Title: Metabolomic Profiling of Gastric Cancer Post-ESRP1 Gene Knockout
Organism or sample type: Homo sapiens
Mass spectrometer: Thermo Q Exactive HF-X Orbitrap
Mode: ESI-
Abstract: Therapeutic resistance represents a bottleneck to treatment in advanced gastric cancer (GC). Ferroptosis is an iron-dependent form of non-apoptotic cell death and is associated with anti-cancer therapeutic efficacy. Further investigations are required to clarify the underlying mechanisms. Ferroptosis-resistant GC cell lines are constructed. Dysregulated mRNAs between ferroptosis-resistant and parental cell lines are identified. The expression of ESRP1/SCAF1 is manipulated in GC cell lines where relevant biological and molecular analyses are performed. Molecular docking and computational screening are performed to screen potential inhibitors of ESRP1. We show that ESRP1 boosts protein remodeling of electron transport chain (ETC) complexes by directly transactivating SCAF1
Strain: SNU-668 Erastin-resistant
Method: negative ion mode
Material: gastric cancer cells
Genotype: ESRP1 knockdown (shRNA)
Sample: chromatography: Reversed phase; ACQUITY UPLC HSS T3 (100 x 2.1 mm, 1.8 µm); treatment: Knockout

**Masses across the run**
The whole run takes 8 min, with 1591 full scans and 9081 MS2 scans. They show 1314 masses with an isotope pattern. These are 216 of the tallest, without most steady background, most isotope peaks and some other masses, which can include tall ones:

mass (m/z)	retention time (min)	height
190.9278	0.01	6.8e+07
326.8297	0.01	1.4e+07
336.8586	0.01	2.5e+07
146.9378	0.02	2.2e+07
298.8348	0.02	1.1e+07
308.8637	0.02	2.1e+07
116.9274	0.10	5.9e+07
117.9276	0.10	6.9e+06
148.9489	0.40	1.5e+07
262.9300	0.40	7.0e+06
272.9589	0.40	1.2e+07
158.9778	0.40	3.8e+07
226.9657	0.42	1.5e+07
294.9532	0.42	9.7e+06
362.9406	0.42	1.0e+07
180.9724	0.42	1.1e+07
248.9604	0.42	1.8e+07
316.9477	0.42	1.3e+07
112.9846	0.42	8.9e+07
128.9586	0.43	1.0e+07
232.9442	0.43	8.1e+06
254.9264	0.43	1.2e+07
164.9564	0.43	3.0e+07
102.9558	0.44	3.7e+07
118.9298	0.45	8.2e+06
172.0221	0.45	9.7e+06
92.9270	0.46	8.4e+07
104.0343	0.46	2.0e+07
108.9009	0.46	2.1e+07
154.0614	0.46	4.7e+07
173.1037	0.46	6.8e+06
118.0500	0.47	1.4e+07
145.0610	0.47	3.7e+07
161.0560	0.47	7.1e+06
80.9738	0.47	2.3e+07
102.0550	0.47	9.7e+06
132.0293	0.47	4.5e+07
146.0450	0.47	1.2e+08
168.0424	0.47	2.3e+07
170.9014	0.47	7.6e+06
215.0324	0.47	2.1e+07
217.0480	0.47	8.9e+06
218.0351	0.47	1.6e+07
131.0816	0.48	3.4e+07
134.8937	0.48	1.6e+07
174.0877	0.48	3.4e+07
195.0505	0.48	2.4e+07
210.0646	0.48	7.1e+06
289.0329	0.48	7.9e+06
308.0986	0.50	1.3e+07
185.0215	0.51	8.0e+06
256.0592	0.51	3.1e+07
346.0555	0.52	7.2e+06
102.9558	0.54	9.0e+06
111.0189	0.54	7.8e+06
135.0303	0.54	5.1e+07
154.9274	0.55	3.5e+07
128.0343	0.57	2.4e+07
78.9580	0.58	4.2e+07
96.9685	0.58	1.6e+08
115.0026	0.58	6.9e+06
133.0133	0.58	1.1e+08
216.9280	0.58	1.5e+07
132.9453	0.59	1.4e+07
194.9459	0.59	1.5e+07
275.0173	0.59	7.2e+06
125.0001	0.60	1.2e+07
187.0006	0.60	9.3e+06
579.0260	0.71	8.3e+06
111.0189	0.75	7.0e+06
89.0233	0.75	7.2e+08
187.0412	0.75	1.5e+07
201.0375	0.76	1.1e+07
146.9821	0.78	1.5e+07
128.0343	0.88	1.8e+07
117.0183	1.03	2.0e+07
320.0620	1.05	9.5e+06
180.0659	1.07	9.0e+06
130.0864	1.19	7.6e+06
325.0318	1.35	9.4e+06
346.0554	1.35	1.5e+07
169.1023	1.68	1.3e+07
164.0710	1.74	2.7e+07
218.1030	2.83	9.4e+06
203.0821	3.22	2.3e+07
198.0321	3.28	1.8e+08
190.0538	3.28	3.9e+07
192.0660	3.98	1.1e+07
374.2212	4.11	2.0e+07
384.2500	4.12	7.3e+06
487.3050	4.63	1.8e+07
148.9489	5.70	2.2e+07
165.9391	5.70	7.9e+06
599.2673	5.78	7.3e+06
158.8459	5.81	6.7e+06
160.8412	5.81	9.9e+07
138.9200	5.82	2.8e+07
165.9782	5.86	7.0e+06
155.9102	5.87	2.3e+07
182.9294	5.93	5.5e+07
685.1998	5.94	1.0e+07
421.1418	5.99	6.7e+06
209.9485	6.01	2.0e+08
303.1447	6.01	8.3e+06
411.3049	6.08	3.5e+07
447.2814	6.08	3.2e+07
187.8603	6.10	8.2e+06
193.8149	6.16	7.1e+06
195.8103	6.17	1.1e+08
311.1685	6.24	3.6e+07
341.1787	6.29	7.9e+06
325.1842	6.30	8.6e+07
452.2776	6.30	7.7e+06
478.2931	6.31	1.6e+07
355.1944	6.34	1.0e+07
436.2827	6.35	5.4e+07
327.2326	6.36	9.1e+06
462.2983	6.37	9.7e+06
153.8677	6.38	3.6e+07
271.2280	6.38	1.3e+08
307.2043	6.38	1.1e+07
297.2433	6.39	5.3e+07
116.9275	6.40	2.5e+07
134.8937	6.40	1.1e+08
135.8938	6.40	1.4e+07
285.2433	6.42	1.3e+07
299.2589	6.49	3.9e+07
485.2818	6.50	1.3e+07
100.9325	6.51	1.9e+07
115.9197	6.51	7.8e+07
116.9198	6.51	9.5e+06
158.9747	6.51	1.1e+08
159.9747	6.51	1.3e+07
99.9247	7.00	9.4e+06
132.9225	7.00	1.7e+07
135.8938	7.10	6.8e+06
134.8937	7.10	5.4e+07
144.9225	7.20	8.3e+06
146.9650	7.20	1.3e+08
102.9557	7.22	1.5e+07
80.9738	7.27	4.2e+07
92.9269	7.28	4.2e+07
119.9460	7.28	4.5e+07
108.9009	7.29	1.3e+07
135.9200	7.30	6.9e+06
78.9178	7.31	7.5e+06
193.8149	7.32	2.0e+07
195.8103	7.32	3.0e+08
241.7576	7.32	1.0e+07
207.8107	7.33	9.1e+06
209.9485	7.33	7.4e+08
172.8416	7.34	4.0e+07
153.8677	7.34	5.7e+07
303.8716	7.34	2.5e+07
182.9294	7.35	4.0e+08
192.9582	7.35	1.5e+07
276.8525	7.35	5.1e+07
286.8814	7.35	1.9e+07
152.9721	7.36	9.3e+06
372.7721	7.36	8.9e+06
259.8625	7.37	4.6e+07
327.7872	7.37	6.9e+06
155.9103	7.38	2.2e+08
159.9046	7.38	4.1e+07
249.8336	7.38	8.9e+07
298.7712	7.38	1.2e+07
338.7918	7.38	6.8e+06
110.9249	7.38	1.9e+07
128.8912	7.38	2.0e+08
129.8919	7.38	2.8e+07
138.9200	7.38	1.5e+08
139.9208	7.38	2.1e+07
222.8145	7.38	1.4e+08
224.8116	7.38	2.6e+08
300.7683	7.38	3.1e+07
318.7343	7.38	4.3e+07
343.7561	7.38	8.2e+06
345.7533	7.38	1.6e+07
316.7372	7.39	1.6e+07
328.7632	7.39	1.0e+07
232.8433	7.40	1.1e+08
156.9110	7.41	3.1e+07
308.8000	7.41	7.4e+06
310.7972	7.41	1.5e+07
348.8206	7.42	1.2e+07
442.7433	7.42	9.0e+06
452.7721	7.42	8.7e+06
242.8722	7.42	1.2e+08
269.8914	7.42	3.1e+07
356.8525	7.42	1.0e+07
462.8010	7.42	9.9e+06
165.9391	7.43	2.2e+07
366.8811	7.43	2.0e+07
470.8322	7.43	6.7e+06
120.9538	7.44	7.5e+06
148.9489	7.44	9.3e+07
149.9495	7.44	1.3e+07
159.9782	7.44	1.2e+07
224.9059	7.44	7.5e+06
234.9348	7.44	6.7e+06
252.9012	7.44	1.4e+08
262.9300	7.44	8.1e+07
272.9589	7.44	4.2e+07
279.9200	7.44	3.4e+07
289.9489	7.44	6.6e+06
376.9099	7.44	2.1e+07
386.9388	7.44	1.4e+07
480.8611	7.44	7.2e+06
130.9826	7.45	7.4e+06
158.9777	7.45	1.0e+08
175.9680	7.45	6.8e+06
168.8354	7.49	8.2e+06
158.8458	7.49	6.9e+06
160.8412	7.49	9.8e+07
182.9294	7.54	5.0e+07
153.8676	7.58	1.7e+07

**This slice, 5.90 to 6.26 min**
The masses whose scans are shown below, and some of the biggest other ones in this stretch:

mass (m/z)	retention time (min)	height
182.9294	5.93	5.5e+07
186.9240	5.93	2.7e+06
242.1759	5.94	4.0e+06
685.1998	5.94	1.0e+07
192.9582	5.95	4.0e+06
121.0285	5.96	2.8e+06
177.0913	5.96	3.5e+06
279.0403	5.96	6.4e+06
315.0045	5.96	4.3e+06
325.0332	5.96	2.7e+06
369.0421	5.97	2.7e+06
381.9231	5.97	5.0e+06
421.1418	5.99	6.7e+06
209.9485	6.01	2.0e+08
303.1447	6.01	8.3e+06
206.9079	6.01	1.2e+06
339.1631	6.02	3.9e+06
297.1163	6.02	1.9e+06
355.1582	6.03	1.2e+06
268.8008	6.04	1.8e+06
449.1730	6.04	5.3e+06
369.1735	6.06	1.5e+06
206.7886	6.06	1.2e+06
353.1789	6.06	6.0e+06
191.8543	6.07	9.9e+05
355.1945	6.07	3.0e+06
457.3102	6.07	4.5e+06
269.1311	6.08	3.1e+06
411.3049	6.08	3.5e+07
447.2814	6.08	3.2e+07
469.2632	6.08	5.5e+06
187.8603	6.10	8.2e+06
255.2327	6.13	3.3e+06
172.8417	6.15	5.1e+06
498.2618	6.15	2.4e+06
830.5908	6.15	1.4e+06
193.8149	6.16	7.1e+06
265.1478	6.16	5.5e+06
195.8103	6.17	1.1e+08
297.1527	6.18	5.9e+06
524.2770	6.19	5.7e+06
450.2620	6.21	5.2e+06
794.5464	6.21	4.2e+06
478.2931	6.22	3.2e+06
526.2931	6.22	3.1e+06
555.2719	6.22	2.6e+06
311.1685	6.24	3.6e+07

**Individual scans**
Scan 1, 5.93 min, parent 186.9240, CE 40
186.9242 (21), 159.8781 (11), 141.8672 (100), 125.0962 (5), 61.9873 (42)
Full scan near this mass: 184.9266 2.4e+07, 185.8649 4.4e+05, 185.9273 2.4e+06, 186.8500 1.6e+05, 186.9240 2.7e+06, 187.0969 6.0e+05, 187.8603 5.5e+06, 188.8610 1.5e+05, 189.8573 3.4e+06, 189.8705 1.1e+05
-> Reads as inorganic or metal-containing ion.

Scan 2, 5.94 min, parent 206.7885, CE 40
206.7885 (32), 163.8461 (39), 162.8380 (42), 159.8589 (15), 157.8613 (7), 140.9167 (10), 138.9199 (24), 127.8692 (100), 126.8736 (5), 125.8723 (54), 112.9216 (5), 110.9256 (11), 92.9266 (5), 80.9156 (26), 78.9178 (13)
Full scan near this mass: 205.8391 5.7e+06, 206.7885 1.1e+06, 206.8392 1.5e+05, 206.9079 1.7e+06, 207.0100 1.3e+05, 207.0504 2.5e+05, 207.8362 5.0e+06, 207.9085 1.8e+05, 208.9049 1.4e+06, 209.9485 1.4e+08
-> Reads as inorganic or metal-containing ion. The spectrum may be mixed.

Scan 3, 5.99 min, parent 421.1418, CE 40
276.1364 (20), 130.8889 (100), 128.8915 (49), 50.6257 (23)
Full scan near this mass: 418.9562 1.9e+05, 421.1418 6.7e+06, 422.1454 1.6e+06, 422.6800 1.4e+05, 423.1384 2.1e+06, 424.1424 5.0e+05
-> Best ion formula, uncertain: C22H26ClO6-. Much of the strong signal is not assigned to this ion.

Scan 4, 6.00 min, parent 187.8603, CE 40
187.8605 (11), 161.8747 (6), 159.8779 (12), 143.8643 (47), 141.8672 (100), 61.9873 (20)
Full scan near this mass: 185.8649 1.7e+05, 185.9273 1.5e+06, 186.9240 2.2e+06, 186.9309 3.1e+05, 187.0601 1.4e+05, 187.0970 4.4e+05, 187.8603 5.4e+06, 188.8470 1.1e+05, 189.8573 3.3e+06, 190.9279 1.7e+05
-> Reads as inorganic or metal-containing ion.

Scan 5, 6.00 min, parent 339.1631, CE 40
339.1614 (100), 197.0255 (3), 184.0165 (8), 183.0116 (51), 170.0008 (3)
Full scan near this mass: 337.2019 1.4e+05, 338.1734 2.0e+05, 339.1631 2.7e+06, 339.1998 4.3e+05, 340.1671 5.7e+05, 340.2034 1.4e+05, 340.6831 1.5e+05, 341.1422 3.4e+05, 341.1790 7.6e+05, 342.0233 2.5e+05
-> Ion C18H27O4S-, likely [M-H]- of C18H28O4S; structure open. Likely class: Benzene and substituted derivatives.
Peaks: 183.0116 C8H7O3S-; 339.1614 precursor

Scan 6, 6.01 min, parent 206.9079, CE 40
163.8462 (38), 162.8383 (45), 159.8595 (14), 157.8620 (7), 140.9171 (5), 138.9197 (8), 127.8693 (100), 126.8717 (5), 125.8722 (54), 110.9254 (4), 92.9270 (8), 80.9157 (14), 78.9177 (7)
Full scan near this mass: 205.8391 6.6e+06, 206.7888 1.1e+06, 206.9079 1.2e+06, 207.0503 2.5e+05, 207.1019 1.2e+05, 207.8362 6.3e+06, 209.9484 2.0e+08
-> Reads as inorganic or metal-containing ion. The spectrum may be mixed.

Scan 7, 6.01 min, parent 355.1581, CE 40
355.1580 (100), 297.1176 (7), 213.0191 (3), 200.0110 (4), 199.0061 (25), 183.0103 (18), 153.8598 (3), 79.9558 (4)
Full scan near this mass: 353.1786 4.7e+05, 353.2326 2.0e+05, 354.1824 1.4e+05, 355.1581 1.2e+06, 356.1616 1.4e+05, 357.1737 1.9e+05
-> Best ion formula, uncertain: C18H27O5S-.
Candidates for C18H28O5S [M-H]-, with the chance of each: 6-(4-sulfophenyl)dodecanoic acid, CCCCCCC(CCCCC(=O)O)c1ccc(S(=O)(=O)O)cc1 (13%); 5-(4-sulfophenyl)dodecanoic acid, CCCCCCCC(CCCC(=O)O)c1ccc(S(=O)(=O)O)cc1 (9%); CCC(CCCCCCCCC(=O)O)c1ccc(S(=O)(=O)O)cc1 (in silico) (5%); 7-(4-sulfophenyl)dodecanoic acid, CCCCCC(CCCCCC(=O)O)c1ccc(S(=O)(=O)O)cc1 (5%); none of these (68%)
Peaks: 183.0103 C8H7O3S-; 199.0061 C8H7O4S-; 355.1580 precursor

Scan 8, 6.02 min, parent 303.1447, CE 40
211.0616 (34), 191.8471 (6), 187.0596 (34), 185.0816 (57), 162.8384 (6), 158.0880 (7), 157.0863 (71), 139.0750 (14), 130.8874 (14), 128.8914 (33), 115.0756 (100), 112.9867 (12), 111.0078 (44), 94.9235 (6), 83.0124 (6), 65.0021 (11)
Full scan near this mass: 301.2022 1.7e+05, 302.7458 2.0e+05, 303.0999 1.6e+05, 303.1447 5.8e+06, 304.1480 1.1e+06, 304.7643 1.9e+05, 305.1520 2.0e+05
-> Ion C14H23O7-, likely [M-H]- of C14H24O7; structure open.
Candidates for C14H24O7 [M-H]-, with the chance of each: 1,3-Dibutyl citrate, CCCCOC(=O)CC(O)(CC(=O)OCCCC)C(=O)O (38%); CC(C)COC(=O)CC(O)(CC(=O)OCC(C)C)C(=O)O (16%); 5-butoxy-3-butoxycarbonyl-3-hydroxy-5-oxopentanoic acid, CCCCOC(=O)CC(O)(CC(=O)O)C(=O)OCCCC (8%); CC(C)(C)OC(=O)CC(O)(CC(=O)OC(C)(C)C)C(=O)O (4%); CCC(C)OC(=O)CC(O)(CC(=O)OC(C)CC)C(=O)O (4%); none of these (30%)
Peaks: 65.0021 C4HO-; 83.0124 C4H3O2-; 111.0078 C5H3O3-; 112.9867 C4HO4-; 115.0756 C6H11O2-; 139.0750 C8H11O2-; 157.0863 C8H13O3-; 185.0816 C9H13O4-; 187.0596 C8H11O5-

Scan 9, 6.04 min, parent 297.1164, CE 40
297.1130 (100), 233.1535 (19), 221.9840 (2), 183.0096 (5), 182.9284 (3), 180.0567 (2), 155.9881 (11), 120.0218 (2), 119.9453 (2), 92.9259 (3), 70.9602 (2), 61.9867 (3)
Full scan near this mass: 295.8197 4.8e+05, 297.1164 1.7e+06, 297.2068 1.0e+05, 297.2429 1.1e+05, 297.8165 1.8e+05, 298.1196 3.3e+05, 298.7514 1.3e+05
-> Best ion formula, uncertain: C15H21O4S-.
Peaks: 120.0218 C7H4O2-•; 155.9881 C6H4O3S-•; 180.0567 C13H8O-•; 233.1535 C15H21O2-; 297.1130 precursor

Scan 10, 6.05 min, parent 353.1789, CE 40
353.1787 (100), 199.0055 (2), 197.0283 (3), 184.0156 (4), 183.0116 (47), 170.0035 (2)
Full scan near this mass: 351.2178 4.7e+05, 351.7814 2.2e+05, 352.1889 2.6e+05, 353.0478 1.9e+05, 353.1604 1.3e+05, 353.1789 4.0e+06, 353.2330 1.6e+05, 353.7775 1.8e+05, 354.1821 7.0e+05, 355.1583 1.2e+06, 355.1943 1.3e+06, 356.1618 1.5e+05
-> Ion C19H29O4S-, likely [M-H]- of C19H30O4S; structure open.
Peaks: 183.0116 C8H7O3S-; 199.0055 C8H7O4S-; 353.1787 precursor

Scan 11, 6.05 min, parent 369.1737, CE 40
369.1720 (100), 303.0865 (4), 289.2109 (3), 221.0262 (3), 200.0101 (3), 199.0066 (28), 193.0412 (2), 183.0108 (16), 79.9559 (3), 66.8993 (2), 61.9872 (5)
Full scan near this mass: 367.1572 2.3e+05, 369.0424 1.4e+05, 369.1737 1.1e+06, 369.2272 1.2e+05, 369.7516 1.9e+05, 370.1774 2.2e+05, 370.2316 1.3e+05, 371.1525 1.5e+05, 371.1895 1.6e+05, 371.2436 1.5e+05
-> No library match. Candidate ion formulas, none certain: C19H29O5S- 0.12.

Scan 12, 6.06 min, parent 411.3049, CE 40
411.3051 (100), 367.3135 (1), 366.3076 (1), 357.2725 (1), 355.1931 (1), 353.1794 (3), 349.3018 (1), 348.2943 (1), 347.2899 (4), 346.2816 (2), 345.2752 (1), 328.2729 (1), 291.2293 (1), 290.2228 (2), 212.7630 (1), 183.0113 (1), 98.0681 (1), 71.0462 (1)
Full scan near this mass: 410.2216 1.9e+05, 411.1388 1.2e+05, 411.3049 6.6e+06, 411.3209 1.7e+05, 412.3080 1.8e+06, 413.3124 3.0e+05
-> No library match. No confident formula. Neutral losses: CO2 to 367.3135, 3 H2O to 357.2725.

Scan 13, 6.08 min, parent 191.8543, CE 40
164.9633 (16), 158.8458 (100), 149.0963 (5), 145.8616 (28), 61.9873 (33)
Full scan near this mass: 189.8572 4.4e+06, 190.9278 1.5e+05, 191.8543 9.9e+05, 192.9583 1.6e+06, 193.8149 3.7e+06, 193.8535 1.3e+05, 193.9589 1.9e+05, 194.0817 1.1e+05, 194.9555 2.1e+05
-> Reads as inorganic or metal-containing ion.

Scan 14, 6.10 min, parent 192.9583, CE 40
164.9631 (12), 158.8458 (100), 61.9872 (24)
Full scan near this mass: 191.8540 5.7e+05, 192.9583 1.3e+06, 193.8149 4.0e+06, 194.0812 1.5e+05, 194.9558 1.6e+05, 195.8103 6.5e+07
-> Reads as inorganic or metal-containing ion.

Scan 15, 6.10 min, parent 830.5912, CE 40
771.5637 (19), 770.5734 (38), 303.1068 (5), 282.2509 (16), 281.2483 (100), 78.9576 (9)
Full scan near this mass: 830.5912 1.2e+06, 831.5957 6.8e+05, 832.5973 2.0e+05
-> Best ion formula, uncertain: C45H85NO10P-. The call may need more than this one scan.

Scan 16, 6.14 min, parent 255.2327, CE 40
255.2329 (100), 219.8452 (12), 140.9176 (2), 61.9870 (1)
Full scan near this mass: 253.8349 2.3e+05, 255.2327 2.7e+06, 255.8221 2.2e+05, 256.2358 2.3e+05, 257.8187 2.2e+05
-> Composition C16H31O2-; not identified further.

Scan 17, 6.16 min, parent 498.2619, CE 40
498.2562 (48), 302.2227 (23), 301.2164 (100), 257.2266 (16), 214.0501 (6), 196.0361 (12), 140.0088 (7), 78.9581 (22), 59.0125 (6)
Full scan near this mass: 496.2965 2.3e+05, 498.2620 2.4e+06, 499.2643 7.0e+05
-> LPE 20:5, C25H42NO7P, [M-H]-; lysophosphatidylethanolamine by its class-specific fragments.
Peaks: 78.9581 O3P-; 196.0361 C5H11NO5P-; 214.0501 C12H8NO3-; 257.2266 C19H29-; 301.2164 C20H29O2-; 498.2562 precursor

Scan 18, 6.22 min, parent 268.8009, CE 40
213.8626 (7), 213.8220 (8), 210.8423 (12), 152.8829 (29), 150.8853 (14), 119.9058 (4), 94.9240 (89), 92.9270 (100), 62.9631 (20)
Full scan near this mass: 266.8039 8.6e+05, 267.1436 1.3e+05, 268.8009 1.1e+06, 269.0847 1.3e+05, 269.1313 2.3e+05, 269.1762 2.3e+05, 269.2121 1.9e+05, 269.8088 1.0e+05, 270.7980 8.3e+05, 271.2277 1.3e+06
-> Reads as inorganic or metal-containing ion.

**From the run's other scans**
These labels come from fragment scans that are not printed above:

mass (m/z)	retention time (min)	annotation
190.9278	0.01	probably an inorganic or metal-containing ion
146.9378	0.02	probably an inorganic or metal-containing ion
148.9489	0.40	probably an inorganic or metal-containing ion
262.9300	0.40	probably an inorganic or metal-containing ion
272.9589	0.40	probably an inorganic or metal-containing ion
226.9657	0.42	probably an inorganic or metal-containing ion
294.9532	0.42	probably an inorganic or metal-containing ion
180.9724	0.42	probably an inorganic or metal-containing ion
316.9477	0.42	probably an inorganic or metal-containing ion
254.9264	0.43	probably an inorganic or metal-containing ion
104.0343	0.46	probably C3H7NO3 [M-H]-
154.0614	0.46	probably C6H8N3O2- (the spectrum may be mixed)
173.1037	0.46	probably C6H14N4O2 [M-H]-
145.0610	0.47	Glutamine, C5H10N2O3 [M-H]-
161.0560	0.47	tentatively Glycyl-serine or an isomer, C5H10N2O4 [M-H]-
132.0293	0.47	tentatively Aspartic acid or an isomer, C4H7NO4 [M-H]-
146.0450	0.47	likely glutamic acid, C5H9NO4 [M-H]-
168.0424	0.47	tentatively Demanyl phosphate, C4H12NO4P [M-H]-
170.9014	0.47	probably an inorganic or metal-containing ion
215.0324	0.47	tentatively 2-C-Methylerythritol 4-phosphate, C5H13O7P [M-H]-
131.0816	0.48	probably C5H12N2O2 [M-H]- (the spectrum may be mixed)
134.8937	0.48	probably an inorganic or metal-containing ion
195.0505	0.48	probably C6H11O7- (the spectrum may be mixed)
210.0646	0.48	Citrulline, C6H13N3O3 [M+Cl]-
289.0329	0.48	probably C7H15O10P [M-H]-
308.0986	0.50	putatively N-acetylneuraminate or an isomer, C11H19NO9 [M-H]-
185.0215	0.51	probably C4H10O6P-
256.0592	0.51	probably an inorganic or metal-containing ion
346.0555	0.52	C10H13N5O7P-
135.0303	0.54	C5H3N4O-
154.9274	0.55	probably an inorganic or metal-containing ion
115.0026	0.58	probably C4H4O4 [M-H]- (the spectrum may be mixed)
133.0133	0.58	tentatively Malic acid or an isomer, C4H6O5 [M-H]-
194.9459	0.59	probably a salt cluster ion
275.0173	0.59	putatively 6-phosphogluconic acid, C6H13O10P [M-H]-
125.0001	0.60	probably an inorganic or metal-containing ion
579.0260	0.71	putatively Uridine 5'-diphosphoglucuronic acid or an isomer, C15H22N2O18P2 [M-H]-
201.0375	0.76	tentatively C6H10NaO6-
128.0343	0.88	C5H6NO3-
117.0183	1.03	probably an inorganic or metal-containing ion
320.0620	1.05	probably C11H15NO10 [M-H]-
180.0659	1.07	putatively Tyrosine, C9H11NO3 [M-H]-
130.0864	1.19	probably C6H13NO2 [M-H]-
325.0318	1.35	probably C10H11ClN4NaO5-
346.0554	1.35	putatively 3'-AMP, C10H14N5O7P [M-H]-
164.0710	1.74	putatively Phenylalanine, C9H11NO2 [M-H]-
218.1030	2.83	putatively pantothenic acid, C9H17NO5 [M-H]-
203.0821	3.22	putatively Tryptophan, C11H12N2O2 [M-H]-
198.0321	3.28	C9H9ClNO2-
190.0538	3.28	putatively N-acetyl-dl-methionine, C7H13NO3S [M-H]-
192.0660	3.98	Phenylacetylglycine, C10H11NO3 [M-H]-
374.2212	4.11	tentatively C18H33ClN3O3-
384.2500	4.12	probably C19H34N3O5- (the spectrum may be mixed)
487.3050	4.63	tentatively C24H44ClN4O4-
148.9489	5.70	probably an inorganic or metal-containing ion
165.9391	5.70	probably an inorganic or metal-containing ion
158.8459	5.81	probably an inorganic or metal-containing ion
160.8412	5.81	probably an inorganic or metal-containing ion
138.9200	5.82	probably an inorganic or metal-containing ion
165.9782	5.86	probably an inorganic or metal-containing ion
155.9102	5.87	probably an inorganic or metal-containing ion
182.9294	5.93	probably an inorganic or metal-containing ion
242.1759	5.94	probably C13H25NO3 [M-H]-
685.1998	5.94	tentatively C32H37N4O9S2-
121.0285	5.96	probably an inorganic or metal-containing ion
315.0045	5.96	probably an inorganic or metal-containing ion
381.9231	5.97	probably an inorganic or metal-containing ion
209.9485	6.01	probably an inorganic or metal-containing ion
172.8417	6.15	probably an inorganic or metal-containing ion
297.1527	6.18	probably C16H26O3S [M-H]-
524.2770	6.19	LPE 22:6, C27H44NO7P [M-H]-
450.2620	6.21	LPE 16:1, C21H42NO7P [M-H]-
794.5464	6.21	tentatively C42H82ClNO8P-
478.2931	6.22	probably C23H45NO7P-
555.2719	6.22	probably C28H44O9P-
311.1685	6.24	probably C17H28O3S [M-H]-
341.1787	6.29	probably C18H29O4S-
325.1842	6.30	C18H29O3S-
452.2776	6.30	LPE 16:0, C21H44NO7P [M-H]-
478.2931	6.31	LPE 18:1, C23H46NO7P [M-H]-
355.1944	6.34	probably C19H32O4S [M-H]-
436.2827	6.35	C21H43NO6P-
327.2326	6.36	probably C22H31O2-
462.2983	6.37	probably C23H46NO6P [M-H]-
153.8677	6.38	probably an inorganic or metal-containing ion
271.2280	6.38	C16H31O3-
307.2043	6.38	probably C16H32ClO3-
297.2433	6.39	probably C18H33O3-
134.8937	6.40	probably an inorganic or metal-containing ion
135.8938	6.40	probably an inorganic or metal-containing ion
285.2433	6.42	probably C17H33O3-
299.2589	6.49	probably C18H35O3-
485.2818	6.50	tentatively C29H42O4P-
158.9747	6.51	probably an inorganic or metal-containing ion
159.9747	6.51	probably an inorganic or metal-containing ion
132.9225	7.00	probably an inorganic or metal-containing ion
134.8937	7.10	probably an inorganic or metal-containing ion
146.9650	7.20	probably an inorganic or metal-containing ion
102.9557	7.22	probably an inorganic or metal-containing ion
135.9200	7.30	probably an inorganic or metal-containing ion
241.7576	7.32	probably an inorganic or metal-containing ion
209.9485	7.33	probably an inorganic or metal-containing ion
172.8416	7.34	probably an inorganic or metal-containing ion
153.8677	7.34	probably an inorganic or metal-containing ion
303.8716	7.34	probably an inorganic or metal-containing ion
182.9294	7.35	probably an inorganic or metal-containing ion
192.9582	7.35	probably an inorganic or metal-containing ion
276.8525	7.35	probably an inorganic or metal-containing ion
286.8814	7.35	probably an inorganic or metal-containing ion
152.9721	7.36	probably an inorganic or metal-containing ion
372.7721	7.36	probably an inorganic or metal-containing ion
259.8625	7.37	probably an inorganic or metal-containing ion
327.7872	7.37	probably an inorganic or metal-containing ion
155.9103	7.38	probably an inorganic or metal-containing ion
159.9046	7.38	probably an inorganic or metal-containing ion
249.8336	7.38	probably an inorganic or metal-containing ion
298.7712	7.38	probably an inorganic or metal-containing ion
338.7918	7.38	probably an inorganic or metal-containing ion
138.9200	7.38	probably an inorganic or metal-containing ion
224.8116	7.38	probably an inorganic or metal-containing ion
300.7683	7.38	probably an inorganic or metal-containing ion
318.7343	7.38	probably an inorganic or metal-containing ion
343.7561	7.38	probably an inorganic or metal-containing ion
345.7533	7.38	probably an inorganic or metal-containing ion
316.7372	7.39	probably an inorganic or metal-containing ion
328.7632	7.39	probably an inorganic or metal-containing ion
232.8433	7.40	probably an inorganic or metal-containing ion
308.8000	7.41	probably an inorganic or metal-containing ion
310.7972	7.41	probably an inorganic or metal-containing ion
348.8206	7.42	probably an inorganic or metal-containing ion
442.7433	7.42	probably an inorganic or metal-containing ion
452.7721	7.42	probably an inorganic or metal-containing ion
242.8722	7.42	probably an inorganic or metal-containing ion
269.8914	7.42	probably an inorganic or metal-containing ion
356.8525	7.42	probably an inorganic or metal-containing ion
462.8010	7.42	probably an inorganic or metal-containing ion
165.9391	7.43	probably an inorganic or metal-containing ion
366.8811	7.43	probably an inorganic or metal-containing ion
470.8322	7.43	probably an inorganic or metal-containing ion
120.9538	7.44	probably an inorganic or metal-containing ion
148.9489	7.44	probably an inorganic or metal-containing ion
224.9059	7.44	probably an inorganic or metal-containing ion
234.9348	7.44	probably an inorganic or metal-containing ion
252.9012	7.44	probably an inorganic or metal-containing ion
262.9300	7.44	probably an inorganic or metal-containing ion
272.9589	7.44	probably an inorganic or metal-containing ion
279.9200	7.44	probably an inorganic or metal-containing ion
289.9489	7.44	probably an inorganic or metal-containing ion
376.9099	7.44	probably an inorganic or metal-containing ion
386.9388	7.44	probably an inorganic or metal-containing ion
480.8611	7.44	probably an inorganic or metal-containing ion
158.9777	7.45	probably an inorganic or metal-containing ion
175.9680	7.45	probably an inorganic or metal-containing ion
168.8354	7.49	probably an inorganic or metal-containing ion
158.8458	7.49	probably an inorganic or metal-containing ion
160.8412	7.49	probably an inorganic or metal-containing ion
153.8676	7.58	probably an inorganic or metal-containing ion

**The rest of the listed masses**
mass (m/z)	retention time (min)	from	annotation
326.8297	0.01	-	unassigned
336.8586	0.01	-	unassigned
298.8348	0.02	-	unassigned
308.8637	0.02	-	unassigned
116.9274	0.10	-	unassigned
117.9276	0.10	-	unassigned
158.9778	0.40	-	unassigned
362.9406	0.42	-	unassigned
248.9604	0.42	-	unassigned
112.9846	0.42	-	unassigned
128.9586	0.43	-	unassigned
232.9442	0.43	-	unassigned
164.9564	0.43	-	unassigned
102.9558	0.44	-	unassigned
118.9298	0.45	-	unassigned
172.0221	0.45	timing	probably [M-H+HCOONa]- of the molecule that gives 104.0343 (C3H7NO3)
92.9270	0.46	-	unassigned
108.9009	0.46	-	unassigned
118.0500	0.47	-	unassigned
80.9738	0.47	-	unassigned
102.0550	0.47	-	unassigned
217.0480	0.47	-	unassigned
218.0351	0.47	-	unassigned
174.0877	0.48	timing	probably [M-H]- of the molecule that gives 210.0646 (Citrulline)
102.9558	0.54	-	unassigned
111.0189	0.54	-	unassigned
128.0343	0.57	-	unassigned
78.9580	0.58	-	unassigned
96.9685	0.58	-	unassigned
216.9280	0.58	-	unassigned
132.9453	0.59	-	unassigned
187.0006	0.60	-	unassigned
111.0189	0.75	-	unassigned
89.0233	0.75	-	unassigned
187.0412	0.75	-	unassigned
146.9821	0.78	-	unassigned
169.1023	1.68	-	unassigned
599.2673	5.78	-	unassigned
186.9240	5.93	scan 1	probably an inorganic or metal-containing ion
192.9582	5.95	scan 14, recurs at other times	probably an inorganic or metal-containing ion (perhaps background, or a peak's tail)
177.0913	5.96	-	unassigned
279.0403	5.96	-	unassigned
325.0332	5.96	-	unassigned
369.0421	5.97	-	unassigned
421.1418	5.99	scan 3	tentatively C22H26ClO6- (the spectrum may be mixed)
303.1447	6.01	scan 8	probably C14H24O7 [M-H]-
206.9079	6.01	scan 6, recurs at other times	probably an inorganic or metal-containing ion (perhaps background, or a peak's tail)
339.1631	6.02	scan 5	probably C18H28O4S [M-H]-
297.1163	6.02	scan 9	tentatively C15H21O4S-
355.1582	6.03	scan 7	tentatively C18H27O5S-
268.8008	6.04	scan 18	probably an inorganic or metal-containing ion
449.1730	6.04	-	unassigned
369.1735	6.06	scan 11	unassigned
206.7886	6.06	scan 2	probably an inorganic or metal-containing ion
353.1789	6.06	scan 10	probably C19H30O4S [M-H]-
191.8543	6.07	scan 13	probably an inorganic or metal-containing ion
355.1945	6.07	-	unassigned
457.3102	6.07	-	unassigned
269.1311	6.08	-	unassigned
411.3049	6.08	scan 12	unassigned
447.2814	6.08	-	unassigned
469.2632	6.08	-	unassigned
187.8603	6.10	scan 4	probably an inorganic or metal-containing ion
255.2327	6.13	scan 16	probably C16H31O2-
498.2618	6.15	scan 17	LPE 20:5, C25H42NO7P [M-H]-
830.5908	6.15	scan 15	tentatively C45H85NO10P-
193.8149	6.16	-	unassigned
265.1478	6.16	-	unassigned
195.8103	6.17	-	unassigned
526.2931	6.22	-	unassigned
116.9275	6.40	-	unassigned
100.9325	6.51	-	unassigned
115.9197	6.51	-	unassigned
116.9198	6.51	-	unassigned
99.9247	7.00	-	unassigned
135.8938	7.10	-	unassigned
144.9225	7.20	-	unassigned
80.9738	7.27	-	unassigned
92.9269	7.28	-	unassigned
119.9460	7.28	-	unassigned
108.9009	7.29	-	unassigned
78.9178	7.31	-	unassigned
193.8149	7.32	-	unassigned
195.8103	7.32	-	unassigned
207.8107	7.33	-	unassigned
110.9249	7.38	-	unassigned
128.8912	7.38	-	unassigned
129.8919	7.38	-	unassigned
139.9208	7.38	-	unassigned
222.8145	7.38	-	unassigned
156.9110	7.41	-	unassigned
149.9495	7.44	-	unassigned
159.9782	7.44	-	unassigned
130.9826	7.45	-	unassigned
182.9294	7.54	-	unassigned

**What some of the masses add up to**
- At 0.46 min, 2 masses probably come from one molecule, C3H7NO3: 104.0343 [M-H]- and 172.0221 [M-H+HCOONa]-.
- At 0.48 min, 2 masses probably come from one molecule, Citrulline (C6H13N3O3): 210.0646 [M+Cl]- and 174.0877 [M-H]-.